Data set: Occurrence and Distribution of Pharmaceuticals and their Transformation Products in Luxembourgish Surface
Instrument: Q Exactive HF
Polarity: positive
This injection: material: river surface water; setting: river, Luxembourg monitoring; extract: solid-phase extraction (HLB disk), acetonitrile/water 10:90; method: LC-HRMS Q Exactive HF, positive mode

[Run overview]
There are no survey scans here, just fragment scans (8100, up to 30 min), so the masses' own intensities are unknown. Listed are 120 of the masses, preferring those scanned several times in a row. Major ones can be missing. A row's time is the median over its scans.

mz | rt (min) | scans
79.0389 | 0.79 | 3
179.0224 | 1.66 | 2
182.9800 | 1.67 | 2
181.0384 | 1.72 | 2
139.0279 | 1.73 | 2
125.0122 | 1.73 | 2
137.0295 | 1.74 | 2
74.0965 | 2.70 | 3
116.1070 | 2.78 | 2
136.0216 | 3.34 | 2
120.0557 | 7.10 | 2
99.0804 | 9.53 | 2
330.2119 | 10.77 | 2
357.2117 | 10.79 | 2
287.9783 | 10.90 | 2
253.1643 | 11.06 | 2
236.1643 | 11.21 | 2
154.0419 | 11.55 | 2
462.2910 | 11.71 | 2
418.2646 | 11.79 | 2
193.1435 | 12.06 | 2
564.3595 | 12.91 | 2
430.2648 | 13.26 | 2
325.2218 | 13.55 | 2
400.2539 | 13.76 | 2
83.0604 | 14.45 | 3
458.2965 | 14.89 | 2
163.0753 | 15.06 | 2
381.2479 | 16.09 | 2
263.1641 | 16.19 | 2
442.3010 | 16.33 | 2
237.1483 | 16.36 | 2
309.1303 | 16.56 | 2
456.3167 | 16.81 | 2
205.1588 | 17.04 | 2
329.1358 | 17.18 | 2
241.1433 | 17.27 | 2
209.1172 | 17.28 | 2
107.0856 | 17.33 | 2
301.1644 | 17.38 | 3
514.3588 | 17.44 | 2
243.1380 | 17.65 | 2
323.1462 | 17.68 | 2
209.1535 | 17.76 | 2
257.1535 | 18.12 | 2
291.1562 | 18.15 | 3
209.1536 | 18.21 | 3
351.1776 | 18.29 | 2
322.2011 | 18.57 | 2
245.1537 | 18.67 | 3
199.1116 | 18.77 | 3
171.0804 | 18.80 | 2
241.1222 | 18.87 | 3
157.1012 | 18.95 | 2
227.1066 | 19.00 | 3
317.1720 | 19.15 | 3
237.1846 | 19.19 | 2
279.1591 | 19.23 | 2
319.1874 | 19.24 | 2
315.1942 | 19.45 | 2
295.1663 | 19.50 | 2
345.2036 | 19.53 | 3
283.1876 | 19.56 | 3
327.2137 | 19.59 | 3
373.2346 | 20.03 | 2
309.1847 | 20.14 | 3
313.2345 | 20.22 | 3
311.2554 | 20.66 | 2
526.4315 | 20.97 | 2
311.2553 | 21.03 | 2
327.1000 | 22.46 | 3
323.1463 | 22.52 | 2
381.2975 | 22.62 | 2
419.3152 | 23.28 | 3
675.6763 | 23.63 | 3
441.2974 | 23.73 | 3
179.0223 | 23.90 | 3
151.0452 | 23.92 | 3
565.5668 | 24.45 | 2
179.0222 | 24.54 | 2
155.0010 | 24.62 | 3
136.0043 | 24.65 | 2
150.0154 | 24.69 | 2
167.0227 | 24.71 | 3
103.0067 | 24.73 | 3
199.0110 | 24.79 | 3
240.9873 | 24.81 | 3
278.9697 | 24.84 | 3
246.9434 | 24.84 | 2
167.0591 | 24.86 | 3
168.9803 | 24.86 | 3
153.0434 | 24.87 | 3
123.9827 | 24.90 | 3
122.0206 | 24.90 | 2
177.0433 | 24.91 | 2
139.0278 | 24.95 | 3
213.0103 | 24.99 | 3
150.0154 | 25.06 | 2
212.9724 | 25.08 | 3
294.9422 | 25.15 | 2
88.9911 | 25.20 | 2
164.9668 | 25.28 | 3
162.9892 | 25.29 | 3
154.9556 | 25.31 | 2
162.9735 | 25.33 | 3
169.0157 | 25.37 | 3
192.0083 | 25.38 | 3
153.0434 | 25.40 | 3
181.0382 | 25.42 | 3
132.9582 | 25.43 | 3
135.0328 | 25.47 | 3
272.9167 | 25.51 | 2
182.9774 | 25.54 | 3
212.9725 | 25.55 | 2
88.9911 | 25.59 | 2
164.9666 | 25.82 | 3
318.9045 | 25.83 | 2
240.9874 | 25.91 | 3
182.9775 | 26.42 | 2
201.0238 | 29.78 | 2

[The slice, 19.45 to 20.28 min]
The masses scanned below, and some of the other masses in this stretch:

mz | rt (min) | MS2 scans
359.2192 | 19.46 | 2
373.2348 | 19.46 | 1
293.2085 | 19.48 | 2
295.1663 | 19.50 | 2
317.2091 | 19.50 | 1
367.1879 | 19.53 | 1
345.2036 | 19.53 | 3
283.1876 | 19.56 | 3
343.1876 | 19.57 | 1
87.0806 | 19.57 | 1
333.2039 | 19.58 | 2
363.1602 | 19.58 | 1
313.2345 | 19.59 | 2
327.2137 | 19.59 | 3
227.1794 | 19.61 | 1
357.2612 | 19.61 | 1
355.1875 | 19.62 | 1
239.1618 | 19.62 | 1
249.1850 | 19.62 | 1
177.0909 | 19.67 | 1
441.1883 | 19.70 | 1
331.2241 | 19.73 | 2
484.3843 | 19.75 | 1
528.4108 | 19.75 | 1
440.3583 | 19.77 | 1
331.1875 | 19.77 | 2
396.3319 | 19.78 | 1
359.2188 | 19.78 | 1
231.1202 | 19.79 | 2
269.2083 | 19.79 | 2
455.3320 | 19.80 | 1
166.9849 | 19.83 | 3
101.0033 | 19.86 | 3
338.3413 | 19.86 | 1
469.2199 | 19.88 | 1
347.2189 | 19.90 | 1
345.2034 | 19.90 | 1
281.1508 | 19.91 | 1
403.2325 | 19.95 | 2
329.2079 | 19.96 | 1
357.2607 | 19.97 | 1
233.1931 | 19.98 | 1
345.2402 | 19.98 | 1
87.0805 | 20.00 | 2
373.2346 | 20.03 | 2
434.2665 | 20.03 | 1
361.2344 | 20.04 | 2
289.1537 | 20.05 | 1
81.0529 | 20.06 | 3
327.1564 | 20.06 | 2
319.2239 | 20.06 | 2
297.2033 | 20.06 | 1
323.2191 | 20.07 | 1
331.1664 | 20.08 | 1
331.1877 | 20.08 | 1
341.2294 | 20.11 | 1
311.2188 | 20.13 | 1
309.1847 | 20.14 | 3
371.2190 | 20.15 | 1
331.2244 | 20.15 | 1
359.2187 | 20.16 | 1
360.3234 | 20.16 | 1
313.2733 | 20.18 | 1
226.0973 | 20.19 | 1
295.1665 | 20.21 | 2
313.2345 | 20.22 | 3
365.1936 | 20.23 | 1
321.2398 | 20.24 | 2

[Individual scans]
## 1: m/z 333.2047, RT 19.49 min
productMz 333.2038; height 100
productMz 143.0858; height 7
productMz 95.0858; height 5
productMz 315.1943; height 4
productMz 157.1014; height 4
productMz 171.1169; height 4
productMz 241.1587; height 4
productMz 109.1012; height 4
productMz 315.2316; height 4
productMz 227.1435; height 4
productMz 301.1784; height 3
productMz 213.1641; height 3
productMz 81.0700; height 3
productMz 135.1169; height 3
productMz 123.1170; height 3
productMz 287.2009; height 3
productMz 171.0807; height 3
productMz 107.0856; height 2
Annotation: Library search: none. No formula scored well. Precursor loses H2O to 315.1943, CH4O to 301.1784, CH2O2 to 287.2009. Small ions: 171.1169 C13H15+, 157.1014 C12H13+, 143.0858 C11H11+, 135.1169 C10H15+, 123.1170 C9H15+, 109.1012 C8H13+, 107.0856 C8H11+, 95.0858 C7H11+, 81.0700 C6H9+.

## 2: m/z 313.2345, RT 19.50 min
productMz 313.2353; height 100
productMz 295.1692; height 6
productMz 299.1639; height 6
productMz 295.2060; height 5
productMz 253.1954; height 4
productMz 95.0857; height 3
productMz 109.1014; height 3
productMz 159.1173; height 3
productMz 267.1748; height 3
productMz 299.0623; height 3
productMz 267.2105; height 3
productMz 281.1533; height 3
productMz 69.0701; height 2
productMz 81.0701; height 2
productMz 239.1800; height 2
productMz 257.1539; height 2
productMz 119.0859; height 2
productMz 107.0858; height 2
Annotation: Best ion formula, uncertain: C16H34NaO4+. Another ion of the same compound would help confirm this.

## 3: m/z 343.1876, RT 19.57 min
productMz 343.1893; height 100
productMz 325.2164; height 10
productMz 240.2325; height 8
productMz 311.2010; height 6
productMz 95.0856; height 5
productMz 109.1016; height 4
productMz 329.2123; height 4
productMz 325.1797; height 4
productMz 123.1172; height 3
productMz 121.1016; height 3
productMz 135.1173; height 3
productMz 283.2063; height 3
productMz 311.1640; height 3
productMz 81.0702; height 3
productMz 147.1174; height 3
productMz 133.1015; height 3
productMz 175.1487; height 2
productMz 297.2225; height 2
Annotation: Best ion formula, uncertain: C19H28NaO4+. Another ion of the same compound would help confirm this.
Peak assignments: 81.0702 C6H9+ | 95.0856 C7H11+ | 109.1016 C8H13+ | 121.1016 C9H13+ | 123.1172 C9H15+ | 133.1015 C10H13+ | 135.1173 C10H15+ | 147.1174 C11H15+ | 175.1487 C13H19+ | 343.1893 C19H28NaO4+ (precursor)

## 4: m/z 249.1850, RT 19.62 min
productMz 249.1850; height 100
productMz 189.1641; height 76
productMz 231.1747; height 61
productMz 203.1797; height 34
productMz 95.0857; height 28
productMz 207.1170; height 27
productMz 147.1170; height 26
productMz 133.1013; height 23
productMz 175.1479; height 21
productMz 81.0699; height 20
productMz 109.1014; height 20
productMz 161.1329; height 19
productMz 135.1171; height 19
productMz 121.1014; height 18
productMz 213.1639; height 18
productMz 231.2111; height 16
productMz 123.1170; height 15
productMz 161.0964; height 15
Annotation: Composition C16H25O2+; not identified further.
Peak assignments: 81.0699 C6H9+ | 95.0857 C7H11+ | 109.1014 C8H13+ | 121.1014 C9H13+ | 123.1170 C9H15+ | 133.1013 C10H13+ | 135.1171 C10H15+ | 147.1170 C11H15+ | 161.0964 C11H13O+ (C5H12O lost) | 161.1329 C12H17+ (C4H8O2 lost) | 175.1479 C13H19+ (C3H6O2 lost) | 189.1641 C14H21+ (C2H4O2 lost) | 203.1797 C15H23+ (CH2O2 lost) | 213.1639 C16H21+ (2 H2O lost) | 231.1747 C16H23O+ (H2O lost) | 249.1850 C16H25O2+ (precursor)

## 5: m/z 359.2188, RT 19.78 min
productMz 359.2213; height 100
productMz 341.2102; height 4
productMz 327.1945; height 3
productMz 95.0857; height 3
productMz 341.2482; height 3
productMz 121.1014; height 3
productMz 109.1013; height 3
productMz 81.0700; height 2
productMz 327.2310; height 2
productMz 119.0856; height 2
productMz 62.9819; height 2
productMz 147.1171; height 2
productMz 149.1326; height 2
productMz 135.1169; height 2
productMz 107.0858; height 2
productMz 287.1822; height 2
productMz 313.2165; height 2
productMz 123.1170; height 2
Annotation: Ion C20H32NaO4+, likely [M+Na]+ of C20H32O4; structure open.
Peak assignments: 81.0700 C6H9+ | 95.0857 C7H11+ | 107.0858 C8H11+ | 109.1013 C8H13+ | 119.0856 C9H11+ | 121.1014 C9H13+ | 123.1170 C9H15+ | 135.1169 C10H15+ | 147.1171 C11H15+ | 149.1326 C11H17+ | 327.1945 C19H28NaO3+ (CH4O lost) | 341.2102 C20H30NaO3+ (H2O lost) | 359.2213 C20H32NaO4+ (precursor)

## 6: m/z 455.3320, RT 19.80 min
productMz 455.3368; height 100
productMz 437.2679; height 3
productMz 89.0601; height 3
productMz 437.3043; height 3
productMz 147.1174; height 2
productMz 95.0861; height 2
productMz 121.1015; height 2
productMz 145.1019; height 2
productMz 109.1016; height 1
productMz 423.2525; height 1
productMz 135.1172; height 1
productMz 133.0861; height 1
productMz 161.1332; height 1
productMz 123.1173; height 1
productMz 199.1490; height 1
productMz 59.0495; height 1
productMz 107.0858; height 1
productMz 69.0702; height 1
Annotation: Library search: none. No formula scored well. Small ions: 161.1332 C12H17+, 147.1174 C11H15+, 145.1019 C11H13+, 135.1172 C10H15+, 133.0861 C6H13O3+, 123.1173 C9H15+, 121.1015 C9H13+, 109.1016 C8H13+, 107.0858 C8H11+, 95.0861 C7H11+, 89.0601 C4H9O2+, 69.0702 C5H9+, 59.0495 C3H7O+. Commonly read as 133.0861 (polyethylene glycol unit), 89.0601 (polyethylene glycol unit), though other structures fit.

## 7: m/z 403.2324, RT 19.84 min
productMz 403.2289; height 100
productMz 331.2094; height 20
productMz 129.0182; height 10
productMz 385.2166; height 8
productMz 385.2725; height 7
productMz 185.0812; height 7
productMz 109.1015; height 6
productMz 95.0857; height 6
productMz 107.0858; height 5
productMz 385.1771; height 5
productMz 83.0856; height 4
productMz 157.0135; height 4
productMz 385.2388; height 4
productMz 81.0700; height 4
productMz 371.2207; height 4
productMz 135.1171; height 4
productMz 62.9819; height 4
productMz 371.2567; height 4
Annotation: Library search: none. No formula scored well. Small ions: 157.0135 C6H5O5+, 135.1171 C10H15+, 109.1015 C8H13+, 107.0858 C8H11+, 95.0857 C7H11+, 83.0856 C6H11+, 81.0700 C6H9+.

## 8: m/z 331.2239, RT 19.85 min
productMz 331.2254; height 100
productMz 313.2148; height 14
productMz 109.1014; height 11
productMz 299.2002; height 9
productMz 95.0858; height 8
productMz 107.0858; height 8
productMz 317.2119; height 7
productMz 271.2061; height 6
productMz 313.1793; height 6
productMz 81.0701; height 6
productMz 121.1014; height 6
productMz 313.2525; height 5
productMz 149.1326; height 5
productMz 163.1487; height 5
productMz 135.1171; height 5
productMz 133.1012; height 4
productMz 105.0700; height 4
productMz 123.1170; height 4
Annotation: Ion C19H32NaO3+, likely [M+Na]+ of C19H32O3; structure open.
Peak assignments: 81.0701 C6H9+ | 95.0858 C7H11+ | 105.0700 C8H9+ | 107.0858 C8H11+ | 109.1014 C8H13+ | 121.1014 C9H13+ | 123.1170 C9H15+ | 133.1012 C10H13+ | 135.1171 C10H15+ | 149.1326 C11H17+ | 163.1487 C12H19+ | 271.2061 C19H27O+ | 313.2148 C19H30NaO2+ (H2O lost) | 331.2254 C19H32NaO3+ (precursor)

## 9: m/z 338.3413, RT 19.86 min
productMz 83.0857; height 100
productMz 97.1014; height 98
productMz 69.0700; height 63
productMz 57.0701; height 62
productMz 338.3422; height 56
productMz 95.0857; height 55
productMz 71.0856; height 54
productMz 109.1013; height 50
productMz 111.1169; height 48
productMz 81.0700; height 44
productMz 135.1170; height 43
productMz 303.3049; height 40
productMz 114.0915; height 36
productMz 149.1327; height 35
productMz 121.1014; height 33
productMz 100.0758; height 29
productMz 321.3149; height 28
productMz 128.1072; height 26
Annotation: C22H43NO, seen as [M+H]+: FA 22:1 amide.
Peak assignments: 57.0701 C4H9+ | 69.0700 C5H9+ | 71.0856 C5H11+ | 81.0700 C6H9+ | 83.0857 C6H11+ | 95.0857 C7H11+ | 97.1014 C7H13+ | 100.0758 C5H10NO+ | 109.1013 C8H13+ | 111.1169 C8H15+ | 114.0915 C6H12NO+ | 121.1014 C9H13+ | 128.1072 C7H14NO+ | 135.1170 C10H15+ | 149.1327 C11H17+ | 303.3049 C22H39+ (H2O + NH3 lost) | 321.3149 C22H41O+ (NH3 lost) | 338.3422 C22H44NO+ (precursor)

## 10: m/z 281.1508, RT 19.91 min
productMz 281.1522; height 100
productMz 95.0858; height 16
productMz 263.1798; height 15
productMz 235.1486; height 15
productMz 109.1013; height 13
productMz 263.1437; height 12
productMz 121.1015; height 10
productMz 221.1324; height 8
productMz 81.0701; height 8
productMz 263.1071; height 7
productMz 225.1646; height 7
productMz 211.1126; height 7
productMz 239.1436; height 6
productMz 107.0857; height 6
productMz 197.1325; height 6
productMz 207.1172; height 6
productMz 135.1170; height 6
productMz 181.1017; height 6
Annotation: Best ion formula, uncertain: C17H22NaO2+. Another ion of the same compound would help confirm this.
Peak assignments: 81.0701 C6H9+ | 95.0858 C7H11+ | 107.0857 C8H11+ | 109.1013 C8H13+ | 121.1015 C9H13+ | 135.1170 C10H15+ | 181.1017 C14H13+ | 197.1325 C15H17+ (C2H5NaO2 lost) | 207.1172 C16H15+ | 211.1126 C15H15O+ | 221.1324 C17H17+ | 239.1436 C17H19O+ | 281.1522 C17H22NaO2+ (precursor)

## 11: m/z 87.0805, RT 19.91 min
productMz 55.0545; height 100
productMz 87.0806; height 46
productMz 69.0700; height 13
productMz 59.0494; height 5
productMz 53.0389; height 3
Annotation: Ion C5H11O+, likely [M+H]+ of C5H10O; structure open. Likely class: Organooxygen compounds.
Peak assignments: 55.0545 C4H7+ (CH4O lost) | 59.0494 C3H7O+ (C2H4 lost) | 69.0700 C5H9+ (H2O lost) | 87.0806 C5H11O+ (precursor)
Ranked candidates for C5H10O [M+H]+: Pentanal, CCCCC=O, p=0.06 | 2-Pentanone, CCCC(C)=O, p=0.05 | Isovaleraldehyde, CC(C)CC=O, p=0.05 | something else, p=0.84

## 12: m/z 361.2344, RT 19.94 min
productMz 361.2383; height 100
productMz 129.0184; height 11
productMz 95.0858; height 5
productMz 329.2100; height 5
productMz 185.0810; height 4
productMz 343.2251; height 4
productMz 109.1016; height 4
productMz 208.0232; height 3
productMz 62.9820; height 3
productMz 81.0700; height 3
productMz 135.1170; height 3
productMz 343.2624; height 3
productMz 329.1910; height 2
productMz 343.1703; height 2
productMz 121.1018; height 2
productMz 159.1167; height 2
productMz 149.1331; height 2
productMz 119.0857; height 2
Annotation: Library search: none. Tentative formulas, best first: C20H34NaO4+, score 0.44. Precursor loses H2O to 343.2251, CH4O to 329.2100. Small ions: 159.1167 C12H15+, 149.1331 C11H17+, 135.1170 C10H15+, 129.0184 C5H5O4+, 121.1018 C9H13+, 119.0857 C9H11+, 109.1016 C8H13+, 95.0858 C7H11+, 81.0700 C6H9+.

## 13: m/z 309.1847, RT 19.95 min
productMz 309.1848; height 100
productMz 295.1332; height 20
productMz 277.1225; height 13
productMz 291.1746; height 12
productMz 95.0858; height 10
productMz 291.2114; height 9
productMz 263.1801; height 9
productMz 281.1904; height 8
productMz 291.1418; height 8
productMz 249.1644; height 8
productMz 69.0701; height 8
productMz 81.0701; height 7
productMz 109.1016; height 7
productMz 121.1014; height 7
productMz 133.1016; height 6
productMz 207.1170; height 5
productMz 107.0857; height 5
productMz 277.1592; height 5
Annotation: Best ion formula, uncertain: C21H25O2+.
Peak assignments: 69.0701 C5H9+ | 81.0701 C6H9+ | 95.0858 C7H11+ | 107.0857 C8H11+ | 109.1016 C8H13+ | 121.1014 C9H13+ | 133.1016 C10H13+ | 207.1170 C16H15+ | 249.1644 C19H21+ (C2H4O2 lost) | 263.1801 C20H23+ (CH2O2 lost) | 277.1592 C20H21O+ (CH4O lost) | 281.1904 C20H25O+ (CO lost) | 291.1746 C21H23O+ (H2O lost) | 309.1848 C21H25O2+ (precursor)

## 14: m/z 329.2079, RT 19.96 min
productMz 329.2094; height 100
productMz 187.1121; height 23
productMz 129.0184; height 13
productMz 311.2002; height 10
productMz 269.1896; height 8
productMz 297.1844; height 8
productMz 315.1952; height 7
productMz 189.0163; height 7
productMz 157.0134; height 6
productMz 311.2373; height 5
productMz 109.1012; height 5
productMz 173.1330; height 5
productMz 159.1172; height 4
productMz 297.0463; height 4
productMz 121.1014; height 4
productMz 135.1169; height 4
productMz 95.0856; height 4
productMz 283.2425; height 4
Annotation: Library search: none. No formula scored well. Small ions: 173.1330 C13H17+, 159.1172 C12H15+, 157.0134 C6H5O5+, 135.1169 C10H15+, 129.0184 C5H5O4+, 121.1014 C9H13+, 109.1012 C8H13+, 95.0856 C7H11+.

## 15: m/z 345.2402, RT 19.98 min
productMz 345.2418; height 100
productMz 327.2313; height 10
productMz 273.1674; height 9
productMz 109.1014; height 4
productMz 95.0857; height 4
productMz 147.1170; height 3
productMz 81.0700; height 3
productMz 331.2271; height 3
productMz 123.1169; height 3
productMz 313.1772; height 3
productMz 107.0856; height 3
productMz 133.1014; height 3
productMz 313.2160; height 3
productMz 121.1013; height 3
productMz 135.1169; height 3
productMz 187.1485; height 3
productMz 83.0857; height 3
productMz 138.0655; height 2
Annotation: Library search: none. No formula scored well. Precursor loses H2O to 327.2313. Small ions: 147.1170 C11H15+, 135.1169 C10H15+, 133.1014 C10H13+, 123.1169 C9H15+, 121.1013 C9H13+, 109.1014 C8H13+, 107.0856 C8H11+, 95.0857 C7H11+, 83.0857 C6H11+, 81.0700 C6H9+.

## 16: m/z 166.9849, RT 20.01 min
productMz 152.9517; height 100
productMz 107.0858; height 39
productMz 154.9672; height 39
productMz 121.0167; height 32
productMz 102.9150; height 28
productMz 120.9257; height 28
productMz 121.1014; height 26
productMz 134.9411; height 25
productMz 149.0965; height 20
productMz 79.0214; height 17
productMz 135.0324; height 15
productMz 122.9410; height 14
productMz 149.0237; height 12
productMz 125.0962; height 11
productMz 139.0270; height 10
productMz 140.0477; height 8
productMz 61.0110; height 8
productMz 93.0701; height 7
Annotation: Likely inorganic or metal-containing ion. This scan alone may not settle the call.

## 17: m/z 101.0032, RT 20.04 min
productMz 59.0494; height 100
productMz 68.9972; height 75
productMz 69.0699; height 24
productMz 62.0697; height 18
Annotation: Composition C2H6NaOS+; not identified further. Another ion of the same compound would help confirm this.

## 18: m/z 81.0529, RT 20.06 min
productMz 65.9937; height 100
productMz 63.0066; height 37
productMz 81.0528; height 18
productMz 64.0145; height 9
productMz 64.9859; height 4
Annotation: Best ion formula, uncertain: C5H6N+. What was isolated is the M+1 isotope of that ion.

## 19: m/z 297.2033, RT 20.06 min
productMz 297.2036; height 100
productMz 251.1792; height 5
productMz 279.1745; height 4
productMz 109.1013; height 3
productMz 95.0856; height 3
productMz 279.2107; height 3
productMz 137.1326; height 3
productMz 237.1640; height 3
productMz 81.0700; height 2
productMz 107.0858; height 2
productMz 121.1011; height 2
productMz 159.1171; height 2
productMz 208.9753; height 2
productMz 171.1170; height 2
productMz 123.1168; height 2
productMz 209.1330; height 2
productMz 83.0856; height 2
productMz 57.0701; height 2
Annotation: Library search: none. No formula scored well. Small ions: 95.0856 C7H11+, 83.0856 C6H11+, 81.0700 C6H9+, 57.0701 C4H9+.

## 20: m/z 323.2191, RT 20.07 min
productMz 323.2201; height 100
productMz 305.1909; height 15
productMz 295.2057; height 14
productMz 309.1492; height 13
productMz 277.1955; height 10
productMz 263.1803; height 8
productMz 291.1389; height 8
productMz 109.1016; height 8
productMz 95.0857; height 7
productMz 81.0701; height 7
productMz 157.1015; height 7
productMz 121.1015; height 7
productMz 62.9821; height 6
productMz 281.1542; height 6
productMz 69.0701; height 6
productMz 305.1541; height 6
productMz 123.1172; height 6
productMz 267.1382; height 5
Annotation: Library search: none. No formula scored well. Small ions: 123.1172 C9H15+, 121.1015 C9H13+, 109.1016 C8H13+, 95.0857 C7H11+, 81.0701 C6H9+, 69.0701 C5H9+.

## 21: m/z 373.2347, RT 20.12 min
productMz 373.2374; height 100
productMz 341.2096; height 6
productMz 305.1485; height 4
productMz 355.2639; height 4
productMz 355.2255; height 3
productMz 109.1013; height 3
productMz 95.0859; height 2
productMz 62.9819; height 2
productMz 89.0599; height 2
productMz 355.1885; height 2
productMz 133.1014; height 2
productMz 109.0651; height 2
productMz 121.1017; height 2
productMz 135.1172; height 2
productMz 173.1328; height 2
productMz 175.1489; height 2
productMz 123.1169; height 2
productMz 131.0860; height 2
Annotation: Best ion formula, uncertain: C21H34NaO4+.
Peak assignments: 95.0859 C7H11+ | 109.0651 C7H9O+ | 109.1013 C8H13+ | 121.1017 C9H13+ | 123.1169 C9H15+ | 131.0860 C10H11+ | 133.1014 C10H13+ | 135.1172 C10H15+ | 173.1328 C13H17+ | 175.1489 C13H19+ | 341.2096 C20H30NaO3+ (CH4O lost) | 355.2255 C21H32NaO3+ (H2O lost) | 373.2374 C21H34NaO4+ (precursor)

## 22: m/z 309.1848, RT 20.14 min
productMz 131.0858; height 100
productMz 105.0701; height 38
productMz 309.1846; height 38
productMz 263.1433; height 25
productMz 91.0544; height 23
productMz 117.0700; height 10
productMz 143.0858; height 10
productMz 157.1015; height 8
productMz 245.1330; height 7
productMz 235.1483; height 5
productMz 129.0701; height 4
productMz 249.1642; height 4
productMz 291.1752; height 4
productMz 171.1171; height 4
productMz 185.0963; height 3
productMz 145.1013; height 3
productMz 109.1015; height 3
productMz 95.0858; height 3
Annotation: Composition C21H25O2+; not identified further.
Peak assignments: 91.0544 C7H7+ | 105.0701 C8H9+ | 117.0700 C9H9+ | 129.0701 C10H9+ | 131.0858 C10H11+ | 143.0858 C11H11+ | 157.1015 C12H13+ | 235.1483 C18H19+ (C3H6O2 lost) | 245.1330 C19H17+ | 249.1642 C19H21+ (C2H4O2 lost) | 263.1433 C19H19O+ (C2H6O lost) | 309.1846 C21H25O2+ (precursor)

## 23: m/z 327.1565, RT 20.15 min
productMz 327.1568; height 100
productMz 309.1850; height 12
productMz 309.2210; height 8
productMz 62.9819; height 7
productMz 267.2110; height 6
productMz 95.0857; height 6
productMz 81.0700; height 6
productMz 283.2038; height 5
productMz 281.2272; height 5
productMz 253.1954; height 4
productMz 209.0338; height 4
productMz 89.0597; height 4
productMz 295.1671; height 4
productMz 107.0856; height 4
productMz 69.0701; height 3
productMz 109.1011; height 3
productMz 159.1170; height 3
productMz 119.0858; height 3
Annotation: Best ion formula, uncertain: C18H24NaO4+.

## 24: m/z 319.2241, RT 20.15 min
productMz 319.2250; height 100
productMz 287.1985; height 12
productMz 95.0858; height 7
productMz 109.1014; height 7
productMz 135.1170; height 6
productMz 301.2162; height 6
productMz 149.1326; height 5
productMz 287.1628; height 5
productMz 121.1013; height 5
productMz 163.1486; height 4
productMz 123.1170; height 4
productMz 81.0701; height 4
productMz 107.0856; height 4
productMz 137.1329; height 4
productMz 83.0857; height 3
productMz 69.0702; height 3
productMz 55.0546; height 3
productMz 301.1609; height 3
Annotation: Ion C18H32NaO3+, likely [M+Na]+ of C18H32O3; structure open. This scan alone may not settle the call.
Peak assignments: 55.0546 C4H7+ | 69.0702 C5H9+ | 81.0701 C6H9+ | 83.0857 C6H11+ | 95.0858 C7H11+ | 107.0856 C8H11+ | 109.1014 C8H13+ | 121.1013 C9H13+ | 123.1170 C9H15+ | 135.1170 C10H15+ | 137.1329 C10H17+ | 149.1326 C11H17+ | 163.1486 C12H19+ | 287.1985 C17H28NaO2+ (CH4O lost) | 319.2250 C18H32NaO3+ (precursor)

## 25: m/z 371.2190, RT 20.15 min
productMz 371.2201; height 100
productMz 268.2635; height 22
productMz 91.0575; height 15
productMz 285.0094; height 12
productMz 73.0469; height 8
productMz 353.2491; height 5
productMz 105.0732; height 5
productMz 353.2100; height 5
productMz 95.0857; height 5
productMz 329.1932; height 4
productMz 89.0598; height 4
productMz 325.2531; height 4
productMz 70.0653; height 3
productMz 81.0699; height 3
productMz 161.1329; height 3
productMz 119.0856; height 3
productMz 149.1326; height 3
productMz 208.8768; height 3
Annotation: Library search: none. No formula scored well. Precursor loses H2O to 353.2100. Small ions: 161.1329 C12H17+, 149.1326 C11H17+, 119.0856 C9H11+, 95.0857 C7H11+, 89.0598 C4H9O2+, 81.0699 C6H9+, 70.0653 C4H8N+. Commonly read as 89.0598 (polyethylene glycol unit), 70.0653 (proline immonium), though other structures fit.

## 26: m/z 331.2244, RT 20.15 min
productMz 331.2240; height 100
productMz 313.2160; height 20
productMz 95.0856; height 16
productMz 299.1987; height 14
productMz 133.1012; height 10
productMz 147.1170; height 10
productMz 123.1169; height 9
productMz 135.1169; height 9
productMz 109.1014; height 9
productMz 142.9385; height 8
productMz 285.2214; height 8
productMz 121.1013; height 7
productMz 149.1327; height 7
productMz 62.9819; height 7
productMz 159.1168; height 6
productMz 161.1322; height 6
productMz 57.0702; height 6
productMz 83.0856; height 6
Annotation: Best ion formula, uncertain: C19H32NaO3+.
Peak assignments: 57.0702 C4H9+ | 83.0856 C6H11+ | 95.0856 C7H11+ | 109.1014 C8H13+ | 121.1013 C9H13+ | 123.1169 C9H15+ | 133.1012 C10H13+ | 135.1169 C10H15+ | 147.1170 C11H15+ | 149.1327 C11H17+ | 159.1168 C12H15+ | 161.1322 C12H17+ | 299.1987 C18H28NaO2+ (CH4O lost) | 331.2240 C19H32NaO3+ (precursor)

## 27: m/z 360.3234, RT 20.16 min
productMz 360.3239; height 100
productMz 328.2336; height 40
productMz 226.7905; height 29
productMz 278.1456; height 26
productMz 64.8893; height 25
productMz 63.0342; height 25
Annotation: Composition C22H43NNaO+; not identified further. Another ion of the same compound would help confirm this.

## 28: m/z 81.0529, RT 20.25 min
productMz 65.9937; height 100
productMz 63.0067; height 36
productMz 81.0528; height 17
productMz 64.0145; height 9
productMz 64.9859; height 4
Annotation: Best ion formula, uncertain: C5H6N+. What was isolated is the M+1 isotope of that ion.

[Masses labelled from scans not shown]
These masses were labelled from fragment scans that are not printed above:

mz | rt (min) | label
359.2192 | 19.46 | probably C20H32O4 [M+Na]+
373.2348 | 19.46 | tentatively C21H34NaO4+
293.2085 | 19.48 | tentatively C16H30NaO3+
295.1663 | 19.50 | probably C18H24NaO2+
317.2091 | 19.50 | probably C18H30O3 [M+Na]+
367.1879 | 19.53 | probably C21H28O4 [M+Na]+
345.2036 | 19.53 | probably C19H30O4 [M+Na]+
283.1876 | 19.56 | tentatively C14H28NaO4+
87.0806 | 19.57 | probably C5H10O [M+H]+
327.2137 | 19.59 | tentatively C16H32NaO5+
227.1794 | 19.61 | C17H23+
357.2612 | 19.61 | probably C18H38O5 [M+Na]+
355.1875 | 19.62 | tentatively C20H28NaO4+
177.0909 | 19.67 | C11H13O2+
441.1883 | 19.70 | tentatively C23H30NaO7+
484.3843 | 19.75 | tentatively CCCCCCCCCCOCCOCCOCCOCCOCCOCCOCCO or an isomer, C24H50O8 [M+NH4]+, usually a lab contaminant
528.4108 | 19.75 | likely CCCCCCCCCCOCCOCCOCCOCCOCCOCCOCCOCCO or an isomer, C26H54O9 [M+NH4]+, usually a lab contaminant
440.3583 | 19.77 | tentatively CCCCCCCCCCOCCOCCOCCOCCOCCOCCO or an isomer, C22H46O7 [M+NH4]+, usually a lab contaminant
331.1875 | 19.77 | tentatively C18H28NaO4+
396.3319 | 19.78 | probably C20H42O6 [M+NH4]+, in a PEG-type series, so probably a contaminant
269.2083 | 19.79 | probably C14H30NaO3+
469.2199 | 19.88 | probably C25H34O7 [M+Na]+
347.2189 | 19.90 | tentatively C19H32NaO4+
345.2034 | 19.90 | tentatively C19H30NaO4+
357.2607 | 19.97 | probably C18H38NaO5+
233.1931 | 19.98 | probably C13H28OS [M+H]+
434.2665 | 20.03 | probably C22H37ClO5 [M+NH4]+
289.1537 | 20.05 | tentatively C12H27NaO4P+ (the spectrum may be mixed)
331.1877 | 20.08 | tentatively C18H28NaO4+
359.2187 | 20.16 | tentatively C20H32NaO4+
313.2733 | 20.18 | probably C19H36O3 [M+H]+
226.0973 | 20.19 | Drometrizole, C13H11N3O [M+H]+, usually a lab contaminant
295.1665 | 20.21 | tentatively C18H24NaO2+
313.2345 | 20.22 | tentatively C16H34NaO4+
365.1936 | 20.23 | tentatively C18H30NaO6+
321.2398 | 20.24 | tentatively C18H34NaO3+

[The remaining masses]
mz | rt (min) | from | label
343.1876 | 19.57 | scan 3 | tentatively C19H28NaO4+
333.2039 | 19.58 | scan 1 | unassigned
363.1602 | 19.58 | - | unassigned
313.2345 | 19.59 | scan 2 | tentatively C16H34NaO4+
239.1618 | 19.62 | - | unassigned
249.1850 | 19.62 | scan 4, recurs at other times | C16H25O2+ (perhaps background, or a peak's tail)
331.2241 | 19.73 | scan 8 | probably C19H32O3 [M+Na]+
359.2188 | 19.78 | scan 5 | probably C20H32O4 [M+Na]+
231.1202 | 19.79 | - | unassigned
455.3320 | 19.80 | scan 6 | unassigned
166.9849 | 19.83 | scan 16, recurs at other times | probably an inorganic or metal-containing ion (perhaps background, or a peak's tail)
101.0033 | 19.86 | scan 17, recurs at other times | probably C2H6NaOS+ (perhaps background, or a peak's tail)
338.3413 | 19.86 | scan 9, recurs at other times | putatively FA 22:1 amide, C22H43NO [M+H]+, usually a lab contaminant (perhaps background, or a peak's tail)
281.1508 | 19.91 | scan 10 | tentatively C17H22NaO2+
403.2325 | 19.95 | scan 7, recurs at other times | unassigned (perhaps background, or a peak's tail)
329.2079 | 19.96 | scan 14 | unassigned
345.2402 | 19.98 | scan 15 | unassigned
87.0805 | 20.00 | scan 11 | probably C5H10O [M+H]+
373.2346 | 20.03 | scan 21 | tentatively C21H34NaO4+
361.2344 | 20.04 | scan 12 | unassigned
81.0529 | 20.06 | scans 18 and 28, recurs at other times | perhaps an isotope peak of C5H6N+ (perhaps background, or a peak's tail)
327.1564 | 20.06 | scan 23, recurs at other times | tentatively C18H24NaO4+ (perhaps background, or a peak's tail)
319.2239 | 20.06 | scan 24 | probably C18H32O3 [M+Na]+
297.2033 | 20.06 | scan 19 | unassigned
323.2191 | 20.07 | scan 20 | unassigned
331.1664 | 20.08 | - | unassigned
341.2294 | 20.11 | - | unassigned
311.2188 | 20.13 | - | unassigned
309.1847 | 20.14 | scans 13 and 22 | tentatively C21H25O2+
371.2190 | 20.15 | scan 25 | unassigned
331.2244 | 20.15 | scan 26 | tentatively C19H32NaO3+
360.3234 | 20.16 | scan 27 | probably C22H43NNaO+